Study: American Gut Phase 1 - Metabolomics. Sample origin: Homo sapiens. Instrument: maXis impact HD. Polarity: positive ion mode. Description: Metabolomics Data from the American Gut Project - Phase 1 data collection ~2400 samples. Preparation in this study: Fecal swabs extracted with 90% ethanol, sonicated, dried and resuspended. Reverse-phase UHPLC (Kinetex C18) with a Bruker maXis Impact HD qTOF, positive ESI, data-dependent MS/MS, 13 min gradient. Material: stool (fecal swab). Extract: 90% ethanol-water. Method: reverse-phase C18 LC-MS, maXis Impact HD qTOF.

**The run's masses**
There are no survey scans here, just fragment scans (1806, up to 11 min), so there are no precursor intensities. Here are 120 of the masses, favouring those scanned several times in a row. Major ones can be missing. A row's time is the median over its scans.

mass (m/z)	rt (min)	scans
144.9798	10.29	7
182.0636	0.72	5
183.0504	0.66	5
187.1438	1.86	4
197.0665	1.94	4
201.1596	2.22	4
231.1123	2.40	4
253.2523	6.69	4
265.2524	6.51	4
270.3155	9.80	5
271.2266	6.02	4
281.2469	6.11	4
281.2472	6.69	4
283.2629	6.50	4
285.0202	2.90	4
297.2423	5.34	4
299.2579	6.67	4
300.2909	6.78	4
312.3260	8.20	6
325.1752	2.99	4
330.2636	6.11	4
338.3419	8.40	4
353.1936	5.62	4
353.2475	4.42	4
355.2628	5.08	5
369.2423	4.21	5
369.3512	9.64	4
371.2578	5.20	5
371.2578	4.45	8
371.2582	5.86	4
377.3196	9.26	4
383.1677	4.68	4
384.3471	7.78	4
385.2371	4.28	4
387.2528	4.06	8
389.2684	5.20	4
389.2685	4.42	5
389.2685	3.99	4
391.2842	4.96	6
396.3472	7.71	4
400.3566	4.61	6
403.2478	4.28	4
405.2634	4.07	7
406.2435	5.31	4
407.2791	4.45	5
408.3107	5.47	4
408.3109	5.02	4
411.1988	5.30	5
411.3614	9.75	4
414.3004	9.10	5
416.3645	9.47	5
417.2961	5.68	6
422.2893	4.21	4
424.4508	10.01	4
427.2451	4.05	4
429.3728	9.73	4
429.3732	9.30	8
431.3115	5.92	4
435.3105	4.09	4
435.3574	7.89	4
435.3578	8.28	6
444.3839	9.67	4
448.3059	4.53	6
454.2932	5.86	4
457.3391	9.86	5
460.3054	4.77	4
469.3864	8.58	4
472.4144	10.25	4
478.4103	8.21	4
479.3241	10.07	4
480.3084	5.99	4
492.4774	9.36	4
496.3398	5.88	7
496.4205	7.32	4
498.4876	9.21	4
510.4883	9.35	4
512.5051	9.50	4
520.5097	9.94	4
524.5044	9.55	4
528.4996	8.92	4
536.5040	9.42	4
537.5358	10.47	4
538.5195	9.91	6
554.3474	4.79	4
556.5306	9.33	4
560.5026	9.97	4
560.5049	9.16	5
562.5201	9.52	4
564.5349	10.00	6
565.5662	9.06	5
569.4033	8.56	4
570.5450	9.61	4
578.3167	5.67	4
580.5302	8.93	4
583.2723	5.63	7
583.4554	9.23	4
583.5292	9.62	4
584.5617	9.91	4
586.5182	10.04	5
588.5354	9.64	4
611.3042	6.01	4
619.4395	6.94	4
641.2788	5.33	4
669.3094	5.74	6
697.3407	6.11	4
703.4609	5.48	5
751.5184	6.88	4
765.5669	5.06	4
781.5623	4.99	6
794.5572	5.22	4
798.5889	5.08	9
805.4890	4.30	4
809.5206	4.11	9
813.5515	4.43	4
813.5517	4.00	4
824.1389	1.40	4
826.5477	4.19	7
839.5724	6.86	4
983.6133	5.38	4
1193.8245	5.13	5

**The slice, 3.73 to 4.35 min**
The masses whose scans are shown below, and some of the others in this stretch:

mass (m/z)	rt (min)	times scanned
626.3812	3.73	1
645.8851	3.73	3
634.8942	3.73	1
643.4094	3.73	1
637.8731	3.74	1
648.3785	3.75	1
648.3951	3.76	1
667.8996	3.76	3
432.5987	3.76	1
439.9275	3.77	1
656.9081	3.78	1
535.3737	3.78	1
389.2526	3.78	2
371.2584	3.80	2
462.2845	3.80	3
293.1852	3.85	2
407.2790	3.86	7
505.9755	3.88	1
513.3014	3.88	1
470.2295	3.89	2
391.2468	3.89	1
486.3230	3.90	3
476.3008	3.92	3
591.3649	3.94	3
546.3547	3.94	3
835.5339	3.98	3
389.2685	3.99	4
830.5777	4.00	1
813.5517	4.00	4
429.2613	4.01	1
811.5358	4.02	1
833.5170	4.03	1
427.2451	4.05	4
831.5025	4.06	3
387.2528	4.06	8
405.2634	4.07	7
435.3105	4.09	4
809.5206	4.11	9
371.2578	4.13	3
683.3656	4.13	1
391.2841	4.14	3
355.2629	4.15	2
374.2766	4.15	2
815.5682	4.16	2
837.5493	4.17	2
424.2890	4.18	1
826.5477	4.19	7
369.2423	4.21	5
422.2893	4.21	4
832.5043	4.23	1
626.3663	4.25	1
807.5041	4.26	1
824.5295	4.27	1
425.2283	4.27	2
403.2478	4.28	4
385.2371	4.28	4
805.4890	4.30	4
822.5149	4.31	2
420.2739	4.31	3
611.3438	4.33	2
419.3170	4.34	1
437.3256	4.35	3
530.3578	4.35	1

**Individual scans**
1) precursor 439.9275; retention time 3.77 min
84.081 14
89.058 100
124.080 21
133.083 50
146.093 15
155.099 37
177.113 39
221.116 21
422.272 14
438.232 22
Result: Small ions: 84.081 C5H10N+.

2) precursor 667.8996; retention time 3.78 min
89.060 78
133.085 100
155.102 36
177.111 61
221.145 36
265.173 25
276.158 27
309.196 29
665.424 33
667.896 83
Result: Small ions: 133.085 C6H13O3+, 89.060 C4H9O2+. Commonly read as 133.085 (polyethylene glycol unit), 89.060 (polyethylene glycol unit), though other structures fit.

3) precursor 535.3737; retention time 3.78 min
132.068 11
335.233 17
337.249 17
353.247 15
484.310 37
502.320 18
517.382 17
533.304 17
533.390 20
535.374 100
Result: The ion is C30H51N2O6+. A better scan would help confirm this.

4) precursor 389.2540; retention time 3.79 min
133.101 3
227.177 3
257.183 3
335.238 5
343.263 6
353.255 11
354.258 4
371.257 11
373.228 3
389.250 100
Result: Small ions: 133.101 C10H13+.

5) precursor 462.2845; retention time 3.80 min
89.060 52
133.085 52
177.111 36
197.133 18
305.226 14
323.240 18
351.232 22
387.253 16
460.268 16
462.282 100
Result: Best ion formula, uncertain: C26H40NO6+. (p = 0.89).
Assigned peaks: 305.226: C23H29+; 351.232: C24H31O2+; 387.253: C24H35O4+ (loss of C2H5NO2); 462.282: C26H40NO6+ precursor

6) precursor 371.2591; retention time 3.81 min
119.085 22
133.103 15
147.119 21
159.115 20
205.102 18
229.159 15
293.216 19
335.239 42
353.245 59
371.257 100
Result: The ion is C24H35O3+. A better scan would help confirm this.

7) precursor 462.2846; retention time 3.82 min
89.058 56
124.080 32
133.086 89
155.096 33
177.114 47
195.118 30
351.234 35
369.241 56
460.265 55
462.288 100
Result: Small ions: 133.086 C6H13O3+. Commonly read as 133.086 (polyethylene glycol unit), though other structures fit.

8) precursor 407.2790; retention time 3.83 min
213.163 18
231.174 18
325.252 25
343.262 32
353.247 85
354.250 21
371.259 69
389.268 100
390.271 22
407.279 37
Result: Tentatively 3-alpha-7-beta-12-keto, CC(CCC(=O)O)C1CCC2C3C(O)CC4CC(O)CCC4(C)C3CC(=O)C12C (C24H38O5, [M+H]+). (p = 0.56). Likely class: Steroids and steroid derivatives.
Possible structures for C24H38O5 [M+H]+ (probability): 3-alpha-7-beta-12-keto, CC(CCC(=O)O)C1CCC2C3C(O)CC4CC(O)CCC4(C)C3CC(=O)C12C: 0.56; 3alpha,12beta-Dihydroxy-11-oxo-5beta-cholan-24-oic Acid, CC(CCC(=O)O)C1CCC2C3CCC4CC(O)CCC4(C)C3C(=O)C(O)C12C: 0.05; CC(CCC(=O)O)C1CC(=O)C2C3CCC4CC(O)CCC4(C)C3CC(O)C12C: 0.04; something else: 0.35
Assigned peaks: 213.163: C16H21+; 231.174: C16H23O+; 325.252: C23H33O+; 343.262: C23H35O2+ (loss of CH2O2 + H2O); 353.247: C24H33O2+ (loss of 3 H2O); 389.268: C24H37O4+ (loss of H2O); 407.279: C24H39O5+ precursor

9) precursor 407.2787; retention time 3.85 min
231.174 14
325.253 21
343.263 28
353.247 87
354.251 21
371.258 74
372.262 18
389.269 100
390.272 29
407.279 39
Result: Tentative: 3-alpha-7-beta-12-keto (C24H38O5, [M+H]+), CC(CCC(=O)O)C1CCC2C3C(O)CC4CC(O)CCC4(C)C3CC(=O)C12C, or a close isomer. Belongs to Lipids and lipid-like molecules > Steroids and steroid derivatives.
Assigned peaks: 231.174: C16H23O+; 325.253: C23H33O+; 353.247: C24H33O2+ (loss of 3 H2O); 371.258: C24H35O3+ (loss of 2 H2O); 389.269: C24H37O4+ (loss of H2O); 407.279: C24H39O5+ precursor

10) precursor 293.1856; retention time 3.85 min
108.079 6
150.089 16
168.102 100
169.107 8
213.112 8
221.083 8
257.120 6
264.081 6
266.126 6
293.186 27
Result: Ion C16H25N2O3+, likely [M+H]+ of C16H24N2O3; structure open. (p = 0.79).
Assigned peaks: 108.079: C7H10N+; 168.102: C9H14NO2+; 293.186: C16H25N2O3+ precursor

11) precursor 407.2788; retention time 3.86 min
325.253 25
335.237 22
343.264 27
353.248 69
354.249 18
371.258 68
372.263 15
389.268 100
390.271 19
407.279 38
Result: Tentatively 3-alpha-7-beta-12-keto, CC(CCC(=O)O)C1CCC2C3C(O)CC4CC(O)CCC4(C)C3CC(=O)C12C (C24H38O5, [M+H]+). (p = 0.55). Likely class: Steroids and steroid derivatives.
Possible structures for C24H38O5 [M+H]+ (probability): 3-alpha-7-beta-12-keto, CC(CCC(=O)O)C1CCC2C3C(O)CC4CC(O)CCC4(C)C3CC(=O)C12C: 0.55; 3alpha,12beta-Dihydroxy-11-oxo-5beta-cholan-24-oic Acid, CC(CCC(=O)O)C1CCC2C3CCC4CC(O)CCC4(C)C3C(=O)C(O)C12C: 0.05; CC(CCC(=O)O)C1CC(=O)C2C3CCC4CC(O)CCC4(C)C3CC(O)C12C: 0.04; something else: 0.36
Assigned peaks: 335.237: C24H31O+; 353.248: C24H33O2+ (loss of 3 H2O); 371.258: C24H35O3+ (loss of 2 H2O); 389.268: C24H37O4+ (loss of H2O); 407.279: C24H39O5+ precursor

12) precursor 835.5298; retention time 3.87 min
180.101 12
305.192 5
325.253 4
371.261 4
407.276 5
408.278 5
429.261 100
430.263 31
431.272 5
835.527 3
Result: The ion is C48H76NaO10+. (p = 1.00). Likely class: Steroids and steroid derivatives.
Assigned peaks: 407.276: C22H40NaO5+; 431.272: C33H35+; 835.527: C48H76NaO10+ precursor

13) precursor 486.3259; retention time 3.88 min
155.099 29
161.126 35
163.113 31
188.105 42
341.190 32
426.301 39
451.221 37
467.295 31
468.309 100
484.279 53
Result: No confident match or formula.

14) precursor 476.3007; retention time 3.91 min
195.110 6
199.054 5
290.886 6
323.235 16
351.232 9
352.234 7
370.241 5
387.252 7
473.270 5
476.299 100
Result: Best ion formula, uncertain: C27H42NO6+.

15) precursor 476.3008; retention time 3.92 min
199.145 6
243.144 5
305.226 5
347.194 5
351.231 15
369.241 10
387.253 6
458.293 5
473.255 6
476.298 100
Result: Best ion formula, uncertain: C27H42NO6+.

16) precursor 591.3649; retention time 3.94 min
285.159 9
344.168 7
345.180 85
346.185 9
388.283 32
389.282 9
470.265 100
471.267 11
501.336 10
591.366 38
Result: Best ion formula, uncertain: C32H51N2O8+. A better scan would help confirm this. (p = 0.59).
Assigned peaks: 285.159: C17H21N2O2+; 344.168: C16H26NO7+; 345.180: C19H25N2O4+; 388.283: C24H38NO3+; 470.265: C28H38O6+•; 591.366: C32H51N2O8+ precursor

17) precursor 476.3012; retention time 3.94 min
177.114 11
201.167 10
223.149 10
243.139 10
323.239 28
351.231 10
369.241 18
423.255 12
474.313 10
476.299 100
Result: Best ion formula, uncertain: C27H42NO6+. A better scan would help confirm this.

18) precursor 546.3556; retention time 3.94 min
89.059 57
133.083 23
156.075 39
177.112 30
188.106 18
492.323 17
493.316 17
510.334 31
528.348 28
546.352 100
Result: Precursor loses 2 H2O to 510.334, 3 H2O to 492.323. Small ions: 89.059 C4H9O2+. Commonly read as 89.059 (polyethylene glycol unit), though other structures fit.

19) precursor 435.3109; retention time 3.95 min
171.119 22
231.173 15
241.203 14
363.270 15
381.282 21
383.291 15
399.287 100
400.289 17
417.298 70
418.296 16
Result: The ion is C26H43O5+.

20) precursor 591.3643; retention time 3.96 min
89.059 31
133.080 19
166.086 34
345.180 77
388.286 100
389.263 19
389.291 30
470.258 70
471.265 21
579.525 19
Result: Best ion formula, uncertain: C32H51N2O8+. A better scan would help confirm this.

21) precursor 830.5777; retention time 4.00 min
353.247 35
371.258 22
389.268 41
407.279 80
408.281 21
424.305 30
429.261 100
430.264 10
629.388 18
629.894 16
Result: Tentatively 3-alpha-7-beta-12-keto, CC(CCC(=O)O)C1CCC2C3C(O)CC4CC(O)CCC4(C)C3CC(=O)C12C (C24H38O5, [2M+NH4]+). (p = 0.53). Likely class: Steroids and steroid derivatives. This ion alone may not settle the call.
Assigned peaks: 353.247: C24H33O2+; 371.258: C24H35O3+; 389.268: C24H37O4+; 407.279: C24H39O5+; 424.305: C24H42NO5+; 429.261: C26H37O5+; 629.388: C36H55NO8+•

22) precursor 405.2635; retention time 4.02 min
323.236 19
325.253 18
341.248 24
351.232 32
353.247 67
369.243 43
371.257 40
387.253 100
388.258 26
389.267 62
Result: The ion is C24H37O5+.

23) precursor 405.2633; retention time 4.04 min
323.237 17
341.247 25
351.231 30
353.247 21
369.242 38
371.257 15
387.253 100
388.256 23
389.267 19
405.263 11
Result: The ion is C24H37O5+. (p = 1.00). Likely class: Steroids and steroid derivatives.
Assigned peaks: 323.237: C23H31O+; 341.247: C23H33O2+ (loss of CH2O2 + H2O); 351.231: C24H31O2+ (loss of 3 H2O); 369.242: C24H33O3+ (loss of 2 H2O); 387.253: C24H35O4+ (loss of H2O); 405.263: C24H37O5+ precursor

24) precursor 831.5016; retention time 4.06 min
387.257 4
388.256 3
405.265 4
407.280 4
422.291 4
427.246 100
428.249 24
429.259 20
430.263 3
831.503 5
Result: The ion is C48H72NaO10+. (p = 0.91). Likely class: Steroids and steroid derivatives.
Assigned peaks: 429.259: C24H38NaO5+; 831.503: C48H72NaO10+ precursor

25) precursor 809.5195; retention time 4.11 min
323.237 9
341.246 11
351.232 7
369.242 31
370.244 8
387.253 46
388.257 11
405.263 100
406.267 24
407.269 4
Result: The ion is C48H73O10+. (p = 1.00). Likely class: Steroids and steroid derivatives.
Assigned peaks: 323.237: C23H31O+; 341.246: C23H33O2+; 369.242: C24H33O3+; 387.253: C24H35O4+; 405.263: C24H37O5+

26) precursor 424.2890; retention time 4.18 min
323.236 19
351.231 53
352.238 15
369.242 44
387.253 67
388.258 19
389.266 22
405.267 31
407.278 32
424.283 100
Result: Not annotated.

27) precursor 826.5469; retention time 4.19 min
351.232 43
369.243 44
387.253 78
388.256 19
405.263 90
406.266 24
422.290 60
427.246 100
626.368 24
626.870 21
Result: The ion is C48H76NO10+. This ion alone may not settle the call. (p = 0.92).
Assigned peaks: 351.232: C24H31O2+; 369.243: C27H31N+•; 387.253: C24H35O4+; 405.263: C24H37O5+; 422.290: C24H40NO5+; 427.246: C26H35O5+; 626.368: C36H52NO8+

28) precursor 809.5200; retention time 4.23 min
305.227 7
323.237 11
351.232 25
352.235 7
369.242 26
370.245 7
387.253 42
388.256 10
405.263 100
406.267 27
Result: The ion is C48H73O10+. (p = 1.00). Likely class: Steroids and steroid derivatives.
Assigned peaks: 351.232: C24H31O2+; 369.242: C24H33O3+; 387.253: C24H35O4+; 405.263: C24H37O5+

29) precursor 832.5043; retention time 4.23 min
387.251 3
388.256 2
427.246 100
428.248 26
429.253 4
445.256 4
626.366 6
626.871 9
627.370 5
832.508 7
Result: Best ion formula, uncertain: C48H72NaO10+. The selected precursor is its M+1 isotope peak. (p = 0.81)

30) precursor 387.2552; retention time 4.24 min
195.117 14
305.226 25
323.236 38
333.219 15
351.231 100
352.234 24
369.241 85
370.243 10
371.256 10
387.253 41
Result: The ion is C24H35O4+. (p = 1.00). Likely class: Steroids and steroid derivatives.
Possible structures (probability): 3a-7,12-diketo-cholanic-acid, CC(CCC(=O)O)C1CCC2C3C(=O)CC4CC(O)CCC4(C)C3CC(=O)C12C as [M+H-H2O]+: 0.15; 3alpha-Hydroxy-12-oxo-5beta-chola-7,9(11)-dien-24-oic Acid, CC(CCC(=O)O)C1CCC2C3=CCC4CC(O)CCC4(C)C3=CC(=O)C21C as [M+H]+: 0.10; something else: 0.75
Assigned peaks: 195.117: C15H15+; 305.226: C23H29+; 323.236: C23H31O+ (loss of CH2O2 + H2O); 333.219: C24H29O+ (loss of 3 H2O); 351.231: C24H31O2+ (loss of 2 H2O); 369.241: C24H33O3+ (loss of H2O); 387.253: C24H35O4+ precursor

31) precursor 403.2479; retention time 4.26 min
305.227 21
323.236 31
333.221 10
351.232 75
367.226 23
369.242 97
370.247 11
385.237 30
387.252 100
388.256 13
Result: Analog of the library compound (CCOC(=O)CCC(C)C1CCC2C3C(O)CC4CC(=O)CCC4(C)C3CC(=O)C12C); mass difference -30.0470, -C2H6. Formula C24H34O5, [M+H]+. The formula is firmer than the structure.
Assigned peaks: 323.236: C23H31O+ (loss of CH4O4); 367.226: C24H31O3+ (loss of 2 H2O)

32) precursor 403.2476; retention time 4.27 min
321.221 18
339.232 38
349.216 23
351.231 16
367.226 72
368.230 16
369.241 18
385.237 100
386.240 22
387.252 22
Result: [M+H]+ of Dehydrocholic acid (C24H34O5); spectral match. CC(CCC(=O)O)C1CCC2C3C(=O)CC4CC(=O)CCC4(C)C3CC(=O)C12C. Compound class: Lipids and lipid-like molecules / Steroids and steroid derivatives.
Assigned peaks: 321.221: C23H29O+; 339.232: C23H31O2+ (loss of CH2O2 + H2O); 349.216: C24H29O2+ (loss of 3 H2O); 367.226: C24H31O3+ (loss of 2 H2O); 385.237: C24H33O4+ (loss of H2O)

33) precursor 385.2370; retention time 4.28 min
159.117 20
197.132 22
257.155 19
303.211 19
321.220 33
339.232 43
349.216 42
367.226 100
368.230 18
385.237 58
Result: Elutes with scan 32, and the two masses fit one molecule, C24H34O5, as [M+H]+ there and [M+H-H2O]+ here. That would make the ion C24H33O4+.
Assigned peaks: 159.117: C12H15+; 197.132: C15H17+; 303.211: C23H27+; 321.220: C23H29O+ (loss of CH2O2 + H2O); 339.232: C23H31O2+ (loss of CH2O2); 349.216: C24H29O2+ (loss of 2 H2O); 367.226: C24H31O3+ (loss of H2O); 385.237: C24H33O4+ precursor

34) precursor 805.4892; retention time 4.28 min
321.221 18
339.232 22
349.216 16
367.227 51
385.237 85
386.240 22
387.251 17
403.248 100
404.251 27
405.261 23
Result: Elutes with scan 32, and the two masses fit one molecule, C24H34O5, as [M+H]+ there and [2M+H]+ here. That would make the ion C48H69O10+.
Assigned peaks: 321.221: C23H29O+; 349.216: C24H29O2+; 385.237: C24H33O4+; 387.251: C24H35O4+; 403.248: C24H35O5+; 405.261: C24H37O5+

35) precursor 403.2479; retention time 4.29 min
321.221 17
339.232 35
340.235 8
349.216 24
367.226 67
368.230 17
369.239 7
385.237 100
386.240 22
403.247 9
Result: Level 2: Dehydrocholic acid | C24H34O5 | [M+H]+ | CC(CCC(=O)O)C1CCC2C3C(=O)CC4CC(=O)CCC4(C)C3CC(=O)C12C. Belongs to Lipids and lipid-like molecules > Steroids and steroid derivatives.
Assigned peaks: 321.221: C23H29O+; 349.216: C24H29O2+ (loss of 3 H2O); 367.226: C24H31O3+ (loss of 2 H2O); 385.237: C24H33O4+ (loss of H2O); 403.247: C24H35O5+ precursor

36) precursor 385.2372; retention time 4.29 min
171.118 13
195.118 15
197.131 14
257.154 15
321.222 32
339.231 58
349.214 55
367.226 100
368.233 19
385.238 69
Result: Comes out with scan 32, and the two masses fit one molecule, C24H34O5, as [M+H]+ there and [M+H-H2O]+ here. That would make the ion C24H33O4+.
Assigned peaks: 197.131: C15H17+; 257.154: C17H21O2+; 339.231: C23H31O2+ (loss of CH2O2); 349.214: C24H29O2+ (loss of 2 H2O); 367.226: C24H31O3+ (loss of H2O); 368.233: C24H32O3+•; 385.238: C24H33O4+ precursor

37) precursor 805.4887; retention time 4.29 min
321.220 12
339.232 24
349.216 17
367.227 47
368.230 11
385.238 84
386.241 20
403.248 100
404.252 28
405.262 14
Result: Appears at about the same time as scan 32, and together they fit one molecule, C24H34O5, as [M+H]+ there and [2M+H]+ here. That would make the ion C48H69O10+.
Assigned peaks: 321.220: C23H29O+; 339.232: C23H31O2+; 349.216: C24H29O2+; 367.227: C24H31O3+; 403.248: C24H35O5+; 405.262: C24H37O5+

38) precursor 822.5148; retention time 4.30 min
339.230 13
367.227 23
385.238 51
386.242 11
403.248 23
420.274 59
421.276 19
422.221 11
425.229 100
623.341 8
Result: Comes out with scan 32, and together they fit one molecule, C24H34O5, as [M+H]+ there and [2M+NH4]+ here. That would make the ion C48H72NO10+.
Assigned peaks: 339.230: C23H31O2+; 367.227: C24H31O3+; 385.238: C27H31NO+•; 403.248: C24H35O5+; 420.274: C24H38NO5+; 422.221: C30H30O2+•; 425.229: C26H33O5+

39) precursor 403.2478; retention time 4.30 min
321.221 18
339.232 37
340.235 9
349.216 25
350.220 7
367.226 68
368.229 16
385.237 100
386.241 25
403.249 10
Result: Dehydrocholic acid, C24H34O5, [M+H]+, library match (level 2). SMILES C1(=O)CC2CC(=O)CCC2(C)C2CC(=O)C3(C)C(C(C)CCC(=O)O)CCC3C12. Belongs to Steroids and steroid derivatives.
Assigned peaks: 321.221: C23H29O+; 339.232: C23H31O2+ (loss of CH2O2 + H2O); 349.216: C24H29O2+ (loss of 3 H2O); 367.226: C24H31O3+ (loss of 2 H2O); 385.237: C24H33O4+ (loss of H2O); 403.249: C24H35O5+ precursor

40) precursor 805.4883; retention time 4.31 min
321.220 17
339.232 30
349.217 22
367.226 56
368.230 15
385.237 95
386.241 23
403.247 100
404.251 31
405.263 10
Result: Appears at about the same time as scan 32, and the two masses fit one molecule, C24H34O5, as [M+H]+ there and [2M+H]+ here. That would make the ion C48H69O10+.
Assigned peaks: 321.220: C23H29O+; 339.232: C23H31O2+; 367.226: C24H31O3+; 385.237: C24H33O4+; 403.247: C24H35O5+; 405.263: C24H37O5+

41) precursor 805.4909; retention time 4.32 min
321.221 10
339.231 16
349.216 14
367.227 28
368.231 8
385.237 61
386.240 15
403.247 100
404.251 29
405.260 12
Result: Comes out with scan 32, and together they fit one molecule, C24H34O5, as [M+H]+ there and [2M+H]+ here. The ion is then C48H69O10+.
Assigned peaks: 321.221: C23H29O+; 339.231: C23H31O2+; 367.227: C24H31O3+; 385.237: C24H33O4+; 403.247: C24H35O5+; 405.260: C24H37O5+

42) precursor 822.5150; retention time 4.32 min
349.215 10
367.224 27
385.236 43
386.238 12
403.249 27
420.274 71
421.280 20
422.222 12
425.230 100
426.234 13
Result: Comes out with scan 32, and the two masses fit one molecule, C24H34O5, as [M+H]+ there and [2M+NH4]+ here. So this ion is probably C48H72NO10+.
Assigned peaks: 349.215: C24H29O2+; 367.224: C24H31O3+; 385.236: C24H33O4+; 403.249: C27H33NO2+•; 420.274: C24H38NO5+; 422.222: C30H30O2+•; 425.230: C26H33O5+

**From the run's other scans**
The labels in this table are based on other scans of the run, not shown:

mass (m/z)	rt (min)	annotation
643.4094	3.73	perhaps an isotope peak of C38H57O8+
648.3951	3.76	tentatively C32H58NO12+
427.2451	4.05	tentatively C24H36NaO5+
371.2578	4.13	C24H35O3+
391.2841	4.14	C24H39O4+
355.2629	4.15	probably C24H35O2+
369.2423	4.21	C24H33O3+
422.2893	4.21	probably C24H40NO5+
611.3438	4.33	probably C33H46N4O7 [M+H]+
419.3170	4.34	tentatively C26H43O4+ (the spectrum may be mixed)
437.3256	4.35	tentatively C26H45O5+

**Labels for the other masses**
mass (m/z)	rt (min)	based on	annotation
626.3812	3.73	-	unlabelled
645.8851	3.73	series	likely a PEG-type polymer or detergent, one of a series 44.026 Da apart in neutral mass
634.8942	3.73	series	likely a PEG-type polymer or detergent, one of a series 44.026 Da apart in neutral mass
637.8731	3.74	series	likely a PEG-type polymer or detergent, one of a series 44.026 Da apart in neutral mass
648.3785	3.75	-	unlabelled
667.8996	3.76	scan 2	unlabelled
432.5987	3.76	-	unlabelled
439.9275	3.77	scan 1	unlabelled
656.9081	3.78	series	likely a PEG-type polymer or detergent, one of a series 44.026 Da apart in neutral mass
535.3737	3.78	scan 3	probably C30H51N2O6+
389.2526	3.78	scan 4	unlabelled
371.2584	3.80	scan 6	probably C24H35O3+
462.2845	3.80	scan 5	tentatively C26H40NO6+
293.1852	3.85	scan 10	probably C16H24N2O3 [M+H]+
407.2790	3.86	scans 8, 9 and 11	tentatively 3-alpha-7-beta-12-keto, C24H38O5 [M+H]+
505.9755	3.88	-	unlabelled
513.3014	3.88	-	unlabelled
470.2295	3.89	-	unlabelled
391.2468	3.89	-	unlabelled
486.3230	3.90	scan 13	unlabelled
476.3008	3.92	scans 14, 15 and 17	tentatively C27H42NO6+
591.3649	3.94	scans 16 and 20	tentatively C32H51N2O8+
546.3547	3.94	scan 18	unlabelled
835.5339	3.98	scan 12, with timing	probably [2M+Na]+ of the molecule that gives 830.5777 (tentatively 3-alpha-7-beta-12-keto)
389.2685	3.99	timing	probably [M+H-H2O]+ of the molecule that gives 830.5777 (tentatively 3-alpha-7-beta-12-keto)
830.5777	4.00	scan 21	tentatively 3-alpha-7-beta-12-keto, C24H38O5 [2M+NH4]+
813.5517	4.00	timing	probably [2M+H]+ of the molecule that gives 830.5777 (tentatively 3-alpha-7-beta-12-keto)
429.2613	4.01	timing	probably [M+Na]+ of the molecule that gives 830.5777 (tentatively 3-alpha-7-beta-12-keto)
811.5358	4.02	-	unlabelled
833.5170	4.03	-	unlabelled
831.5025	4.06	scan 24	C48H72NaO10+
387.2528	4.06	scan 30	C24H35O4+
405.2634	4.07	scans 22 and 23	probably C24H37O5+
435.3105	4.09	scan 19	probably C26H43O5+
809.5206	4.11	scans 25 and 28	C48H73O10+
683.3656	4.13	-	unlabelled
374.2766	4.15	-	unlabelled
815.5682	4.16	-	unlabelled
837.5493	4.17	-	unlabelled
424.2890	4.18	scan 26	unlabelled
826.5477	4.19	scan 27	probably C48H76NO10+
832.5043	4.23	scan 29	perhaps an isotope peak of C48H72NaO10+
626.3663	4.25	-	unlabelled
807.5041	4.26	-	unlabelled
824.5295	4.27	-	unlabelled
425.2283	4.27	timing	probably [M+Na]+ of the molecule that gives 403.2478 (putatively Dehydrocholic acid)
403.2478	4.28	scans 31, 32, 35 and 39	putatively Dehydrocholic acid, C24H34O5 [M+H]+
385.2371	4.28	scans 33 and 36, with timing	probably [M+H-H2O]+ of the molecule that gives 403.2478 (putatively Dehydrocholic acid)
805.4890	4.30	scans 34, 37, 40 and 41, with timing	probably [2M+H]+ of the molecule that gives 403.2478 (putatively Dehydrocholic acid)
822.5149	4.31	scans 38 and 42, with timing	probably [2M+NH4]+ of the molecule that gives 403.2478 (putatively Dehydrocholic acid)
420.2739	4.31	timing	probably [M+NH4]+ of the molecule that gives 403.2478 (putatively Dehydrocholic acid)
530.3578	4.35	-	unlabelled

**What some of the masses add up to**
- At 4.00 min, 5 masses probably come from one molecule, tentatively 3-alpha-7-beta-12-keto (C24H38O5): 830.5777 [2M+NH4]+, 429.2613 [M+Na]+, 389.2685 [M+H-H2O]+, 813.5517 [2M+H]+ and 835.5339 [2M+Na]+.
- At 4.28 min, 6 masses probably come from one molecule, putatively Dehydrocholic acid (C24H34O5): 403.2478 [M+H]+, 425.2283 [M+Na]+, 420.2739 [M+NH4]+, 385.2371 [M+H-H2O]+, 805.4890 [2M+H]+ and 822.5149 [2M+NH4]+.